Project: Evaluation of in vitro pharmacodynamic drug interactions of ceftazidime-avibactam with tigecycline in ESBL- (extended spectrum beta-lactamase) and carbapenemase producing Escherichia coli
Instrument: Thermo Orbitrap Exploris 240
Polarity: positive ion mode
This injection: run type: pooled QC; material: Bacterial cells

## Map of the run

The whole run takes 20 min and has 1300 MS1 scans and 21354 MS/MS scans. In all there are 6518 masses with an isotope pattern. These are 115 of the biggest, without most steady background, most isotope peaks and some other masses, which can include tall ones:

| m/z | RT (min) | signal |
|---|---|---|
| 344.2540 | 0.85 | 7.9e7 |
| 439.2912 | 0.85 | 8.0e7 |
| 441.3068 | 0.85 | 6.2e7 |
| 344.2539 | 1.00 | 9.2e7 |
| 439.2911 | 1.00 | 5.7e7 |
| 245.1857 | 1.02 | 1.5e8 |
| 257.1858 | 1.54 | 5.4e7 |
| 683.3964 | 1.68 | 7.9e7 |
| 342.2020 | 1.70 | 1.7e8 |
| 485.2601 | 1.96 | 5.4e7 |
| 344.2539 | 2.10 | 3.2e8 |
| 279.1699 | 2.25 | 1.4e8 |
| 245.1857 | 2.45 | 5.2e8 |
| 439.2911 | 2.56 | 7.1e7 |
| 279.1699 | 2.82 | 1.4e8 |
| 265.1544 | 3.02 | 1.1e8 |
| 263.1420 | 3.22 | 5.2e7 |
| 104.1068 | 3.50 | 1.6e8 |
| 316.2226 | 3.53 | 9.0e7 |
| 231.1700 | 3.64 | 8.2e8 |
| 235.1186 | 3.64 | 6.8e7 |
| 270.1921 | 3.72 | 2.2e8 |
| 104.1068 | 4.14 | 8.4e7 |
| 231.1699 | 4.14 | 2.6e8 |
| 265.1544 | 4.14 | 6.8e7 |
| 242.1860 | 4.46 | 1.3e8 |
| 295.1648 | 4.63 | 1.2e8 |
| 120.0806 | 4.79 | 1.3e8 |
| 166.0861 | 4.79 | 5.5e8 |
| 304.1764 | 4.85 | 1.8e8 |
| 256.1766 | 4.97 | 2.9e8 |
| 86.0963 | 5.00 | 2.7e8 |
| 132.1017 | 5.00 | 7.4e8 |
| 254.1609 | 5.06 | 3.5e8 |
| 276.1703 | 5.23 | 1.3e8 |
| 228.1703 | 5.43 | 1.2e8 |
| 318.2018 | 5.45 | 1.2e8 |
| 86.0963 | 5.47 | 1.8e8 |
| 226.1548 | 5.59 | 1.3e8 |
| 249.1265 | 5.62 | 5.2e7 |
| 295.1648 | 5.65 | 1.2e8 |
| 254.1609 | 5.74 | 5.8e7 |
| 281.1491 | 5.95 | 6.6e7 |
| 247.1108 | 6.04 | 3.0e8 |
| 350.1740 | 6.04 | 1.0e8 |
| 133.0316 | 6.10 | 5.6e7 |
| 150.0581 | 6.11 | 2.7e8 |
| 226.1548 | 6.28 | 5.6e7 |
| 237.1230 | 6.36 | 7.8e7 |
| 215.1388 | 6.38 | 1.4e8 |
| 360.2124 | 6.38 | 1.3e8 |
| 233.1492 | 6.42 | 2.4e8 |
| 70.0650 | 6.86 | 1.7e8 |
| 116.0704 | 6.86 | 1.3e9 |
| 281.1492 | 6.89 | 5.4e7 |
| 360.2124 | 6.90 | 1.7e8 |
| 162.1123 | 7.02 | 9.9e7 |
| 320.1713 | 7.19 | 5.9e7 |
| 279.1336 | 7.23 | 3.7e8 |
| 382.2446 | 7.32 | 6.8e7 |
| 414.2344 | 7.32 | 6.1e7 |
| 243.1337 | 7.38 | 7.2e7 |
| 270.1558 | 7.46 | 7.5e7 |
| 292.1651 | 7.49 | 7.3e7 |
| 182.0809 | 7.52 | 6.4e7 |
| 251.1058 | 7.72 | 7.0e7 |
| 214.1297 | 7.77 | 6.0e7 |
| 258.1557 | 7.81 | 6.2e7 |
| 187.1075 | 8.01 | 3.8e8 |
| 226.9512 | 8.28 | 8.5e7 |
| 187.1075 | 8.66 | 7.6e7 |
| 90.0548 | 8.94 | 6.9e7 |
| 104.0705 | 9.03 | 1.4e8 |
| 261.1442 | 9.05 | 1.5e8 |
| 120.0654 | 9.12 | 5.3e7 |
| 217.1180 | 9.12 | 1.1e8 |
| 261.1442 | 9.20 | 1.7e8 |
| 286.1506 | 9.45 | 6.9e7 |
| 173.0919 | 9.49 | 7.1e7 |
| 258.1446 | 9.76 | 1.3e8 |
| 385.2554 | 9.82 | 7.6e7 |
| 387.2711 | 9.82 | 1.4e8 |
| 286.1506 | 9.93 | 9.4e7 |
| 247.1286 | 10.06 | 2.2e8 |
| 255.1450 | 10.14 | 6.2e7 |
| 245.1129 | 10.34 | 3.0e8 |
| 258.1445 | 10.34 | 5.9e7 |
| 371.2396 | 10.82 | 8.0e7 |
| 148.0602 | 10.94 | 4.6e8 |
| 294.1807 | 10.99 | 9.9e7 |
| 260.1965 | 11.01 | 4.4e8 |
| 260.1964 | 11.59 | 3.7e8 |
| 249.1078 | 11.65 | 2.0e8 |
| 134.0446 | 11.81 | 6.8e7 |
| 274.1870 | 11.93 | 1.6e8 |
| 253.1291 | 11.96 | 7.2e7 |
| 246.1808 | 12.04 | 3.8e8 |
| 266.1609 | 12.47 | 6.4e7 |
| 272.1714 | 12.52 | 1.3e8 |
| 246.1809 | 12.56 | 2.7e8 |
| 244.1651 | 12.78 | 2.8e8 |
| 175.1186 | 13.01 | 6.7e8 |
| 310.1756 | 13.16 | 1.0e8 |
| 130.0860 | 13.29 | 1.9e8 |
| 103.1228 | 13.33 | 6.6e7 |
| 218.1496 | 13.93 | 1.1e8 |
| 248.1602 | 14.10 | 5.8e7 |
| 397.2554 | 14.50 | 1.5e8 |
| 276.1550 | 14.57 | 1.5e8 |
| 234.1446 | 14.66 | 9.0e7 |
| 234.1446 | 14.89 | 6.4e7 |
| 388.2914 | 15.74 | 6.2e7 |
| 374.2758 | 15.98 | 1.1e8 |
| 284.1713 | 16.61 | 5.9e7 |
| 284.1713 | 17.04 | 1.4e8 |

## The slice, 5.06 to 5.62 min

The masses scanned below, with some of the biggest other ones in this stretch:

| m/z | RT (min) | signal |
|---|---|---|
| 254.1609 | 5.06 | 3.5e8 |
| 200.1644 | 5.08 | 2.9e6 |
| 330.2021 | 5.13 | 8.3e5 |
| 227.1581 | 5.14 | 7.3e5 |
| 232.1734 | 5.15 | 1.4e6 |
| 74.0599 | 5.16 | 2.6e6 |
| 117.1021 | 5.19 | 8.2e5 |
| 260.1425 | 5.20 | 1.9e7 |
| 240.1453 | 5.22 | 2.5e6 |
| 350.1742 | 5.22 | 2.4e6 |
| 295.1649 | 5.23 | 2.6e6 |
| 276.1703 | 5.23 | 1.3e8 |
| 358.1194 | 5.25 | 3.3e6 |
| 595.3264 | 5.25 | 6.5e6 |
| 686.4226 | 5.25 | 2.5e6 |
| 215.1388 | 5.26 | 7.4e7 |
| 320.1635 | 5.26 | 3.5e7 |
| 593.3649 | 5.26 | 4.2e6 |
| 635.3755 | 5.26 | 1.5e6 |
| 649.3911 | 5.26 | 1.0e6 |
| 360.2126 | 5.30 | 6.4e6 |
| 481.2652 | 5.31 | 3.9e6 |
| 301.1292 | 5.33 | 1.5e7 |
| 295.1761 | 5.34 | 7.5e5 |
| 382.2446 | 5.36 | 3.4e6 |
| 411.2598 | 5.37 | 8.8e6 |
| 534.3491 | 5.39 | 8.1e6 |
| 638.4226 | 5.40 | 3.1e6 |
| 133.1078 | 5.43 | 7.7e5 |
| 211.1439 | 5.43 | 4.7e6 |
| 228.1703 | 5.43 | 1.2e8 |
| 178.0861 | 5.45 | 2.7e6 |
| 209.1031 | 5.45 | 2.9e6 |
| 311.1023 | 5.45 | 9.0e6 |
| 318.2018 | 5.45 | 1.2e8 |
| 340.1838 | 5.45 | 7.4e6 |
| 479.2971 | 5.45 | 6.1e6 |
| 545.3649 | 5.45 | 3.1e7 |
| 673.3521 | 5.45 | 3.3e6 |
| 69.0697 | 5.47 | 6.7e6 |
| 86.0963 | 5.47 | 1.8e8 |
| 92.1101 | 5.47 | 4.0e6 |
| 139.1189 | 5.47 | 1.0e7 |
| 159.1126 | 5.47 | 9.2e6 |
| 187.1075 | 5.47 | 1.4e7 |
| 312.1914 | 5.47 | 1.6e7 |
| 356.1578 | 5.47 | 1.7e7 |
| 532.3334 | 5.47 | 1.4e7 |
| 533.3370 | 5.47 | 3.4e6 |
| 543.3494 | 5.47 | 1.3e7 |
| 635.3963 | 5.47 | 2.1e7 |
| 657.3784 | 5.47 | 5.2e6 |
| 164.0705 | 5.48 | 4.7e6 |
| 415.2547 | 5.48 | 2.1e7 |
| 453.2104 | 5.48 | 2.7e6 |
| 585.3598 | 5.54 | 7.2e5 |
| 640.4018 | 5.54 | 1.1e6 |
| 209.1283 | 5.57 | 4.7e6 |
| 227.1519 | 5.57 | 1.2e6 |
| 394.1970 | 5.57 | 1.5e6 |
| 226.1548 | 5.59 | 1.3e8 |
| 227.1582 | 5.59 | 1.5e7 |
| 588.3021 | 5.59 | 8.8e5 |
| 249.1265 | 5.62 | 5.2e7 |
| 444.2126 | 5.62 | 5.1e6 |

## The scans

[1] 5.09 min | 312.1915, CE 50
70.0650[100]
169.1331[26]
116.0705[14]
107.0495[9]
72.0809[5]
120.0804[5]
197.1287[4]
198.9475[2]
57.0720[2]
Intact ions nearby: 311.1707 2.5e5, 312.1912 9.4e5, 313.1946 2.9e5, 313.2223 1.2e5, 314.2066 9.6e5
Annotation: [M+H]+ of C15H25N3O4; a weak lead is Pro-Val-Pro, CC(C)C(NC(=O)C1CCCN1)C(=O)N1CCCC1C(=O)O or something close to it. Likely class: Carboxylic acids and derivatives.
Peak assignments:
197.1287 = C10H17N2O2+ (loss of C5H9NO2)
169.1331 = C9H17N2O+ (loss of C6H9NO3)
120.0804 = C8H10N+ (loss of C7H16N2O4)
116.0705 = C5H10NO2+ (loss of C10H16N2O2)
107.0495 = C7H7O+
72.0809 = C4H10N+
70.0650 = C4H8N+

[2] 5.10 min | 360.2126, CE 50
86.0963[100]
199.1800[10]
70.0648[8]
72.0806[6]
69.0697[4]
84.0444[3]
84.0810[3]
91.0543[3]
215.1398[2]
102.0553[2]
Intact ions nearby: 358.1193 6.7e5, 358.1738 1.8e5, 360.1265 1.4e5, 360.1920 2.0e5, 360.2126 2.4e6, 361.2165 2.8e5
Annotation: Likely formula C16H29N3O6 ([M+H]+, ion C16H30N3O6+).
Structure candidates for C16H29N3O6 [M+H]+, most likely first:
Ile-Ile-Asp, CCC(C)C(N)C(=O)NC(C(=O)NC(CC(=O)O)C(=O)O)C(C)CC (11%)
Ile-Leu-Asp, CCC(C)C(N)C(=O)NC(CC(C)C)C(=O)NC(CC(=O)O)C(=O)O (9%)
Leu-Ile-Asp, CCC(C)C(NC(=O)C(N)CC(C)C)C(=O)NC(CC(=O)O)C(=O)O (8%)
Leu-Leu-Asp, CC(C)CC(N)C(=O)NC(CC(C)C)C(=O)NC(CC(=O)O)C(=O)O (6%)
something else (66%)
Peak assignments:
199.1800 = C11H23N2O+ (loss of C5H7NO5)
86.0963 = C5H12N+
72.0806 = C4H10N+
70.0648 = C4H8N+

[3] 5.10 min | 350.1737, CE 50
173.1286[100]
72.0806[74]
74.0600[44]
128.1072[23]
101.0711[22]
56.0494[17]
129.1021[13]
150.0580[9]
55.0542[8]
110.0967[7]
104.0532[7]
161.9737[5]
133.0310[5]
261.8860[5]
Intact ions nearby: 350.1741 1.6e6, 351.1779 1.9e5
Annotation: [M+H]+ of C14H27N3O5S; a weak lead is Thr-Val-Met, CSCCC(NC(=O)C(NC(=O)C(N)C(C)O)C(C)C)C(=O)O or something close to it. Likely class: Carboxylic acids and derivatives.
Peak assignments:
173.1286 = C8H17N2O2+ (loss of C6H11NO3S)
150.0580 = C5H12NO2S+
133.0310 = C5H9O2S+
129.1021 = C6H13N2O+
128.1072 = C7H14NO+
110.0967 = C7H12N+
104.0532 = C4H10NS+
101.0711 = C4H9N2O+
74.0600 = C3H8NO+
72.0806 = C4H10N+
56.0494 = C3H6N+
55.0542 = C4H7+

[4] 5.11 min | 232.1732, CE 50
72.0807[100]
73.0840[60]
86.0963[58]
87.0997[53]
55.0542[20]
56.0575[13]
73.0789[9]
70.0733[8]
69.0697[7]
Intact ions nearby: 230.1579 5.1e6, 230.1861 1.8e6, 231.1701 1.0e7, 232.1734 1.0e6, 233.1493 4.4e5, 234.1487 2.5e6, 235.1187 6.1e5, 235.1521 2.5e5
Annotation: [M+H]+ of C11H22N2O3; a weak lead is ValylIsoleucine, CCC(C)C(NC(=O)C(N)C(C)C)C(=O)O or something close to it. Likely class: Carboxylic acids and derivatives. The selected precursor is its M+1 isotope peak.

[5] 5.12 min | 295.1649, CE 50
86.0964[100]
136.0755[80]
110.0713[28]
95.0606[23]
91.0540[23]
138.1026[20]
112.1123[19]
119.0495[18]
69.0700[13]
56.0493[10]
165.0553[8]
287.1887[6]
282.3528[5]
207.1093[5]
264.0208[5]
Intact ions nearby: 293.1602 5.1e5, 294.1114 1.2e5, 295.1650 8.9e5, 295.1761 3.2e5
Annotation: [M+H]+ of C15H22N2O4; a weak lead is H-Tyr-Ile-OH, CCC(C)C(NC(=O)C(N)Cc1ccc(O)cc1)C(=O)O or something close to it. Likely class: Carboxylic acids and derivatives.
Structure candidates for C15H22N2O4 [M+H]+, most likely first:
H-Tyr-Ile-OH, CCC(C)C(NC(=O)C(N)Cc1ccc(O)cc1)C(=O)O (25%)
H-Tyr-Leu-OH, CC(C)CC(NC(=O)C(N)Cc1ccc(O)cc1)C(=O)O (7%)
something else (68%)
Peak assignments:
165.0553 = C9H9O3+ (loss of C6H14N2O)
136.0755 = C8H10NO+ (loss of C7H13NO3)
119.0495 = C8H7O+ (loss of C7H16N2O3)
112.1123 = C7H14N+ (loss of C8H9NO4)
95.0606 = C5H7N2+
91.0540 = C7H7+
86.0964 = C5H12N+
69.0700 = C5H9+
56.0493 = C3H6N+

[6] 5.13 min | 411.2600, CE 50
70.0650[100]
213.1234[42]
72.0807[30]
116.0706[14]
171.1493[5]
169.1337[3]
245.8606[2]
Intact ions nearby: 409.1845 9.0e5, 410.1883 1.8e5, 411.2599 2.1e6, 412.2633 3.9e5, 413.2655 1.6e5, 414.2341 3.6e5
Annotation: [M+H]+ of C20H34N4O5; a weak lead is CC(C)C(N)C(=O)NC(C(=O)N1CCCC1C(=O)N1CCCC1C(=O)O)C(C)C or something close to it. Likely class: Polypeptides.
Structure candidates for C20H34N4O5 [M+H]+, most likely first:
CC(C)C(N)C(=O)NC(C(=O)N1CCCC1C(=O)N1CCCC1C(=O)O)C(C)C (49%)
something else (51%)
Peak assignments:
213.1234 = C10H17N2O3+ (loss of C10H18N2O2)
171.1493 = C9H19N2O+
116.0706 = C5H10NO2+
72.0807 = C4H10N+
70.0650 = C4H8N+

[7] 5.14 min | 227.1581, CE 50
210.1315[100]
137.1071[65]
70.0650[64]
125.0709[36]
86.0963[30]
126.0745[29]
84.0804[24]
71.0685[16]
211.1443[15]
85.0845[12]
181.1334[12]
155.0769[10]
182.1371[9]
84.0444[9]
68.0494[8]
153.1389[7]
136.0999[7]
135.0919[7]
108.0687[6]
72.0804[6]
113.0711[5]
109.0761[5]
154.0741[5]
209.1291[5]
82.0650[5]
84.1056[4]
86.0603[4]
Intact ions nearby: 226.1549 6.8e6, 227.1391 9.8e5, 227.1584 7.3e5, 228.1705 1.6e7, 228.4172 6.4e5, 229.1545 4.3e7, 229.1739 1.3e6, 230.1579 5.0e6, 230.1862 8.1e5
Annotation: Likely formula C11H19N3O2 ([M+H]+, ion C11H20N3O2+). Likely class: Carboxylic acids and derivatives. The selected precursor is its M+1 isotope peak. The spectrum may be mixed.

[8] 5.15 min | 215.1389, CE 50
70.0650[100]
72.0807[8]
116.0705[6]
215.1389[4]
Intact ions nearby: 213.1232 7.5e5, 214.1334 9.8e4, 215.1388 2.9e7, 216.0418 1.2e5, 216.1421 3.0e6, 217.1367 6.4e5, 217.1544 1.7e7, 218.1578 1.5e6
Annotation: Likely H-Pro-Val-OH, CC(C)C(NC(=O)C1CCCN1)C(=O)O or a close isomer (C10H18N2O3, [M+H]+). Likely class: Carboxylic acids and derivatives.
Peak assignments:
215.1389 = C10H19N2O3+ precursor
116.0705 = C5H10NO2+ (loss of C5H9NO)
72.0807 = C4H10N+ (loss of C6H9NO3)
70.0650 = C4H8N+ (loss of C6H11NO3)

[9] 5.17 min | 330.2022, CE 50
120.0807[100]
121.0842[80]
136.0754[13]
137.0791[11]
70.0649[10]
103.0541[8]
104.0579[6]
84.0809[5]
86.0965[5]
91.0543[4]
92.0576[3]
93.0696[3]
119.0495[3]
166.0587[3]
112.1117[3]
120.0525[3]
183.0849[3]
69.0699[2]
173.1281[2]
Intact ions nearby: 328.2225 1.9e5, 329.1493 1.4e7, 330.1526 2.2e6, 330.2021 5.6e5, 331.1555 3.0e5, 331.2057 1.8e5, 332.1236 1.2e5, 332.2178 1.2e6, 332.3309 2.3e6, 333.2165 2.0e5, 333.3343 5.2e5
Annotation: Tentative composition C15H28N3O5+. Another ion of the same compound would help confirm this. The spectrum may be mixed.
Peak assignments:
136.0754 = C8H10NO+ (loss of C7H18N2O4)
120.0807 = C8H10N+
103.0541 = C8H7+
91.0543 = C7H7+
86.0965 = C5H12N+
84.0809 = C5H10N+
70.0649 = C4H8N+

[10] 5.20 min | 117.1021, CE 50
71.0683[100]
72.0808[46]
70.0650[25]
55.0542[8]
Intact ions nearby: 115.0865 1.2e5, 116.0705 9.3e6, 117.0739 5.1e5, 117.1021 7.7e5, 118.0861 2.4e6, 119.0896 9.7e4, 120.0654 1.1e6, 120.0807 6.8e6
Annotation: Ion formula C5H13N2O+; adduct and structure open. Much of the strong signal is not assigned to this ion.

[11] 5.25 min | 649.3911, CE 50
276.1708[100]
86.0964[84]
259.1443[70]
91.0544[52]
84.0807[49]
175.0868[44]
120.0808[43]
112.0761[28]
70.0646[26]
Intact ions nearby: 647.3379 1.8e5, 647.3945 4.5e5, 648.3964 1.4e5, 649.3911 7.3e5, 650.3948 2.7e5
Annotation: Tentative composition C32H53N6O8+.
Peak assignments:
276.1708 = C15H22N3O2+
259.1443 = C15H19N2O2+
175.0868 = C10H11N2O+
120.0808 = C8H10N+
112.0761 = C6H10NO+
91.0544 = C7H7+
86.0964 = C5H12N+
84.0807 = C5H10N+
70.0646 = C4H8N+

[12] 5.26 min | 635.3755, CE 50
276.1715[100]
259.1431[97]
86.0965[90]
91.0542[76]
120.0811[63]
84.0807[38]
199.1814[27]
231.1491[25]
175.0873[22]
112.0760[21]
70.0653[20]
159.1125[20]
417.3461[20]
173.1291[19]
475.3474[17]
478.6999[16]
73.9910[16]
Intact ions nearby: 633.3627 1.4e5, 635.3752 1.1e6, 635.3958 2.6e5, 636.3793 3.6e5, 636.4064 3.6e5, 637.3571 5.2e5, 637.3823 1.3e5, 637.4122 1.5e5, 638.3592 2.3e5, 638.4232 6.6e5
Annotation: Tentative composition C31H51N6O8+.
Peak assignments:
475.3474 = C23H47N4O6+ (loss of C8H4N2O2)
276.1715 = C17H24O3+•
259.1431 = C15H19N2O2+
231.1491 = C14H19N2O+
175.0873 = C10H11N2O+
173.1291 = C8H17N2O2+
159.1125 = C7H15N2O2+
120.0811 = C8H10N+
112.0760 = C6H10NO+
91.0542 = C7H7+
86.0965 = C5H12N+
84.0807 = C5H10N+
70.0653 = C4H8N+

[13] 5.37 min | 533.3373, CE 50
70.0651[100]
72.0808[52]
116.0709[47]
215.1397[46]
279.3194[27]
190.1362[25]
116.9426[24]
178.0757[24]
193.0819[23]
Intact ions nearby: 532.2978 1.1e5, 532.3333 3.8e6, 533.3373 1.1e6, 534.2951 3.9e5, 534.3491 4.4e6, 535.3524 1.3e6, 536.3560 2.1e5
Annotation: Fragments with one fitting formula: 116.0709 C5H10NO2+, 72.0808 C4H10N+, 70.0651 C4H8N+. Commonly read as 70.0651 (proline immonium), though other structures fit. Formula: undetermined. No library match.

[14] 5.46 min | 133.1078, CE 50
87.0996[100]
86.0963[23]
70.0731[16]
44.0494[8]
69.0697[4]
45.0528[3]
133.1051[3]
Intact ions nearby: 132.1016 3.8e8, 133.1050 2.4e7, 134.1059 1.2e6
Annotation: Fragments with one fitting formula: 86.0963 C5H12N+, 44.0494 C2H6N+. Commonly read as 86.0963 (leucine or isoleucine immonium), though other structures fit. Formula: undetermined. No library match.

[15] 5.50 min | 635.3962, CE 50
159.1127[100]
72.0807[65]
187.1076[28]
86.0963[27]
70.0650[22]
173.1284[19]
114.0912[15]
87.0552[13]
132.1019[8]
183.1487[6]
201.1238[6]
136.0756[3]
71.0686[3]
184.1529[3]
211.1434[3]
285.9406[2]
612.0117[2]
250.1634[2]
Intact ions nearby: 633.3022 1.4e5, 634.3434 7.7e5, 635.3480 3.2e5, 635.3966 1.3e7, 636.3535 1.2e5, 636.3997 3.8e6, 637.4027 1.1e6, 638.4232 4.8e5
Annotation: Likely formula C14H27N3O5 ([2M+H]+, ion C28H55N6O10+). Another ion of the same compound would help confirm this.
Peak assignments:
201.1238 = C9H17N2O3+
187.1076 = C8H15N2O3+
183.1487 = C10H19N2O+
173.1284 = C8H17N2O2+
159.1127 = C7H15N2O2+
132.1019 = C6H14NO2+
114.0912 = C6H12NO+
87.0552 = C3H7N2O+
86.0963 = C5H12N+
72.0807 = C4H10N+
70.0650 = C4H8N+

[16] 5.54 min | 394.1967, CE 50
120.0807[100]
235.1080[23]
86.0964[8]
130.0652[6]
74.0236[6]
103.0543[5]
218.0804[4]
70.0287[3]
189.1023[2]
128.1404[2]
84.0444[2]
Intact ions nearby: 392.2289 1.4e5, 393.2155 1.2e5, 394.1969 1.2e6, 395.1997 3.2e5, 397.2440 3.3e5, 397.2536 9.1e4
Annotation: Likely formula C19H27N3O6 ([M+H]+, ion C19H28N3O6+). Likely class: Polypeptides.
Peak assignments:
235.1080 = C12H15N2O3+ (loss of C7H13NO3)
130.0652 = C9H8N+
120.0807 = C8H10N+
103.0543 = C8H7+
86.0964 = C5H12N+
74.0236 = C2H4NO2+

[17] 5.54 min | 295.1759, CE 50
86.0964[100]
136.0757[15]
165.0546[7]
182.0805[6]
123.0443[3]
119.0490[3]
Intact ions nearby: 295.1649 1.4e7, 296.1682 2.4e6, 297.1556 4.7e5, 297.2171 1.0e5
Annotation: Tentative composition C14H23N4O3+. Another ion of the same compound would help confirm this. The spectrum may be mixed.
Peak assignments:
182.0805 = C9H12NO3+ (loss of C5H11N3)
165.0546 = C9H9O3+ (loss of C5H14N4)
136.0757 = C8H10NO+ (loss of C6H13N3O2)
86.0964 = C5H12N+

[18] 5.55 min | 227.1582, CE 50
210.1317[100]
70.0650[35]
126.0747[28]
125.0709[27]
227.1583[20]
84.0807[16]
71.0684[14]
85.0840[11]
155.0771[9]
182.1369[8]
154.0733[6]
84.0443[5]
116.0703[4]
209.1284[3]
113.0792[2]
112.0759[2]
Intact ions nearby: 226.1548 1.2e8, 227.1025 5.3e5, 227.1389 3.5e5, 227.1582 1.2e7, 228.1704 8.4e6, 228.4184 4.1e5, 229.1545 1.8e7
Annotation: Ion formula C11H20N3O2+; adduct and structure open. The selected precursor is its M+1 isotope peak.

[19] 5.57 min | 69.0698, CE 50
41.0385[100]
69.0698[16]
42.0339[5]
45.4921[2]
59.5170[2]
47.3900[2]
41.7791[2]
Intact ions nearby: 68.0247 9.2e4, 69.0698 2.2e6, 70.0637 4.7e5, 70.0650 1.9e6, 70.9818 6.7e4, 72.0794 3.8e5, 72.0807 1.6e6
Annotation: Tentative composition C5H9+.
Structure candidates for C5H10O [M+H-H2O]+, most likely first:
2-methyl-3-buten-2-ol, C=CC(C)(C)O (11%)
PRENOL, CC(C)=CCO (4%)
something else (85%)
Peak assignments:
69.0698 = C5H9+ precursor
41.0385 = C3H5+ (loss of C2H4)

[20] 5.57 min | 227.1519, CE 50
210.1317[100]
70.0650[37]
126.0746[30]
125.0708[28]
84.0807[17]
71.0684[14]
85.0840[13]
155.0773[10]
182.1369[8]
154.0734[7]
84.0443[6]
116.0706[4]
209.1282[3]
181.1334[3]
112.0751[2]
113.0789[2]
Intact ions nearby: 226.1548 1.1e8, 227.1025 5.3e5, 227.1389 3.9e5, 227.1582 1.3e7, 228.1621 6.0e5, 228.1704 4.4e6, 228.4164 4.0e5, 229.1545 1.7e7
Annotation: Fragments with one fitting formula: 125.0708 C6H9N2O+, 84.0807 C5H10N+, 84.0443 C4H6NO+, 70.0650 C4H8N+. Commonly read as 84.0807 (lysine or pipecolate immonium), 70.0650 (proline immonium), though other structures fit. Formula: undetermined. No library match. The spectrum may be mixed.

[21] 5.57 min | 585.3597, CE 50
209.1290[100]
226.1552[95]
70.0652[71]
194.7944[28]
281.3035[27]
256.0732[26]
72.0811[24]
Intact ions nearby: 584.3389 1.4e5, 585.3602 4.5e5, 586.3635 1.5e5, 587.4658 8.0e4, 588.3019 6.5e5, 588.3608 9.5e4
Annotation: Fragments with one fitting formula: 72.0811 C4H10N+, 70.0652 C4H8N+. Commonly read as 70.0652 (proline immonium), though other structures fit. Formula: undetermined. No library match.

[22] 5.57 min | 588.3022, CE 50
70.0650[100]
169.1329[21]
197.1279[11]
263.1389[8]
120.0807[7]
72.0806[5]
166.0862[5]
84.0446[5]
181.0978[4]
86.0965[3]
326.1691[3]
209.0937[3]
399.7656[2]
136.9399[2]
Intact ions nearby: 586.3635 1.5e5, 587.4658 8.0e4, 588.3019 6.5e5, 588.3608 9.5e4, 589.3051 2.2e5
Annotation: [M+H]+ of C29H41N5O8; a weak lead is CC(C)C(NC(=O)C1CCCN1)C(=O)NC(CCC(=O)O)C(=O)N1CCCC1C(=O)NC(Cc1ccccc1)C(=O)O or something close to it.
Structure candidates for C29H41N5O8 [M+H]+, most likely first:
CC(C)C(NC(=O)C1CCCN1)C(=O)NC(CCC(=O)O)C(=O)N1CCCC1C(=O)NC(Cc1ccccc1)C(=O)O (39%)
CC(C)C(N)C(=O)N1CCCC1C(=O)NC(CCC(=O)O)C(=O)N1CCCC1C(=O)NC(Cc1ccccc1)C(=O)O (in silico) (6%)
something else (55%)
Peak assignments:
263.1389 = C14H19N2O3+
197.1279 = C10H17N2O2+
169.1329 = C9H17N2O+
166.0862 = C9H12NO2+
120.0807 = C8H10N+
84.0446 = C4H6NO+
72.0806 = C4H10N+
70.0650 = C4H8N+

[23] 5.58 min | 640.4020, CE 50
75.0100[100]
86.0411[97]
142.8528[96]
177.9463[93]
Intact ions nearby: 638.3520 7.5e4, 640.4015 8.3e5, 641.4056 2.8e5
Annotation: Ion formula C30H54N7O8+; adduct and structure open. Another ion of the same compound would help confirm this. Much of the strong signal is not assigned to this ion.

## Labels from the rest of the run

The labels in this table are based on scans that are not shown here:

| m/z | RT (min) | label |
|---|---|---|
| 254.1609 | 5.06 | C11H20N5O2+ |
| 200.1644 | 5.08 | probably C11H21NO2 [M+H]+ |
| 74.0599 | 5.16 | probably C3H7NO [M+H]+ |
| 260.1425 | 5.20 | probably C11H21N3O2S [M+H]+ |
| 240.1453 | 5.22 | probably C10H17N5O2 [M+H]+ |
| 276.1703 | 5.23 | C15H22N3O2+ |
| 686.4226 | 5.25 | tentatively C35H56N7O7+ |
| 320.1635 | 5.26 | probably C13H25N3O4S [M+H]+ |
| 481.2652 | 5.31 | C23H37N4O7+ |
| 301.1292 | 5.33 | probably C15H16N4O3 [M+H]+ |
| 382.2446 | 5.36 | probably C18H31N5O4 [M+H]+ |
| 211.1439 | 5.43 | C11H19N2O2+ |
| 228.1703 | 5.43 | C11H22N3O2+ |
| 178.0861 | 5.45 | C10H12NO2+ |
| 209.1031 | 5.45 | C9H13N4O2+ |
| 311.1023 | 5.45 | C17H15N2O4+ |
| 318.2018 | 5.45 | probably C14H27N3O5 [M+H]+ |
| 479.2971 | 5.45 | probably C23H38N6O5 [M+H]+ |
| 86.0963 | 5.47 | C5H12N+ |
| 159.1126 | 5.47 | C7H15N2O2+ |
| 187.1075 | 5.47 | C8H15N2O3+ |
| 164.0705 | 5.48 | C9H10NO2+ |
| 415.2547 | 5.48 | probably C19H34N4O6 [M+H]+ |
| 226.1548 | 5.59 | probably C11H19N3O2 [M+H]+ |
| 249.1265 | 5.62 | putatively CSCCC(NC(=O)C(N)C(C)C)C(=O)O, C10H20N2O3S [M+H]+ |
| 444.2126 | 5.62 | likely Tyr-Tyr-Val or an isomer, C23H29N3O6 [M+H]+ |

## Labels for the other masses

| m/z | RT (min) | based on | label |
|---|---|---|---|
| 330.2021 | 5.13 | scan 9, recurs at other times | tentatively C15H28N3O5+ (the spectrum may be mixed) (perhaps background, or a peak's tail) |
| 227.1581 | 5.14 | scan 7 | perhaps an isotope peak of C11H20N3O2+ |
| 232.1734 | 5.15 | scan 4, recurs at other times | perhaps an isotope peak of C11H23N2O3+ (perhaps background, or a peak's tail) |
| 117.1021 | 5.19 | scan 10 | probably C5H13N2O+ (the spectrum may be mixed) |
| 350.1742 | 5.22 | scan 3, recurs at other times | tentatively Thr-Val-Met or an isomer, C14H27N3O5S [M+H]+ (perhaps background, or a peak's tail) |
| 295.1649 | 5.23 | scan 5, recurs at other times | tentatively H-Tyr-Ile-OH or an isomer, C15H22N2O4 [M+H]+ (perhaps background, or a peak's tail) |
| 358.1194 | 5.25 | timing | probably [M+K]+ of the molecule that gives 320.1635 (C13H25N3O4S) |
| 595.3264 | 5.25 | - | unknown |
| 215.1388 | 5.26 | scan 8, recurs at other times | likely H-Pro-Val-OH or an isomer, C10H18N2O3 [M+H]+ (perhaps background, or a peak's tail) |
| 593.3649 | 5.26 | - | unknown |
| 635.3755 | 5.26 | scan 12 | tentatively C31H51N6O8+ |
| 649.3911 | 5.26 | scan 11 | tentatively C32H53N6O8+ |
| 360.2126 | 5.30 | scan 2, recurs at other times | probably C16H29N3O6 [M+H]+ (perhaps background, or a peak's tail) |
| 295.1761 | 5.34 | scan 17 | tentatively C14H23N4O3+ (the spectrum may be mixed) |
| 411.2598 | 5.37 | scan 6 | tentatively CC(C)C(N)C(=O)NC(C(=O)N1CCCC1C(=O)N1CCCC1C(=O)O)C(C)C or an isomer, C20H34N4O5 [M+H]+ |
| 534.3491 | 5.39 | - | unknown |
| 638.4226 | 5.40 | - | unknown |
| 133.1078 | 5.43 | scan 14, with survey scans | probably an isotope peak of 132.1050 |
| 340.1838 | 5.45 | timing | probably [M+Na]+ of the molecule that gives 318.2018 (C14H27N3O5) |
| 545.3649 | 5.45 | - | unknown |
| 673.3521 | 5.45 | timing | probably [2M+K]+ of the molecule that gives 318.2018 (C14H27N3O5) |
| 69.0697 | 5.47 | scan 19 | tentatively C5H9+ |
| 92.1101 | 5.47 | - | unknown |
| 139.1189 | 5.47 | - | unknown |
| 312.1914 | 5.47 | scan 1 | tentatively Pro-Val-Pro or an isomer, C15H25N3O4 [M+H]+ |
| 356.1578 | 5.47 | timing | probably [M+K]+ of the molecule that gives 318.2018 (C14H27N3O5) |
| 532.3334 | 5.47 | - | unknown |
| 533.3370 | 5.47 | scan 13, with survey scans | probably an isotope peak of 532.3334 |
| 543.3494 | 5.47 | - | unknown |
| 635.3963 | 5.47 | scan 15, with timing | probably [2M+H]+ of the molecule that gives 318.2018 (C14H27N3O5) |
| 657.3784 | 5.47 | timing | probably [2M+Na]+ of the molecule that gives 318.2018 (C14H27N3O5) |
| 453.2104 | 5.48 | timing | probably [M+K]+ of the molecule that gives 415.2547 (C19H34N4O6) |
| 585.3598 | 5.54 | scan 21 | unknown |
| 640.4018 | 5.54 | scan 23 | probably C30H54N7O8+ (the spectrum may be mixed) |
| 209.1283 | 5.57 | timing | probably [M+H-NH3]+ of the molecule that gives 226.1548 (C11H19N3O2) |
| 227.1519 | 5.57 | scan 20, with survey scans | probably an isotope peak of 226.1548 |
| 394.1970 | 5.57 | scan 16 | probably C19H27N3O6 [M+H]+ |
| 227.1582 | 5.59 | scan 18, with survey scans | probably an isotope peak of 226.1548 |
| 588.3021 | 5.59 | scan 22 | tentatively CC(C)C(NC(=O)C1CCCN1)C(=O)NC(CCC(=O)O)C(=O)N1CCCC1C(=O)NC(Cc1ccccc1)C(=O)O or an isomer, C29H41N5O8 [M+H]+ |

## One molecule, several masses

- At 5.26 min, 2 masses probably come from one molecule, C13H25N3O4S: 320.1635 [M+H]+ and 358.1194 [M+K]+.
- At 5.45 min, 6 masses probably come from one molecule, C14H27N3O5: 318.2018 [M+H]+, 340.1838 [M+Na]+, 356.1578 [M+K]+, 635.3963 [2M+H]+, 657.3784 [2M+Na]+ and 673.3521 [2M+K]+.
- At 5.48 min, 2 masses probably come from one molecule, C19H34N4O6: 415.2547 [M+H]+ and 453.2104 [M+K]+.
- At 5.59 min, 2 masses probably come from one molecule, C11H19N3O2: 226.1548 [M+H]+ and 209.1283 [M+H-NH3]+.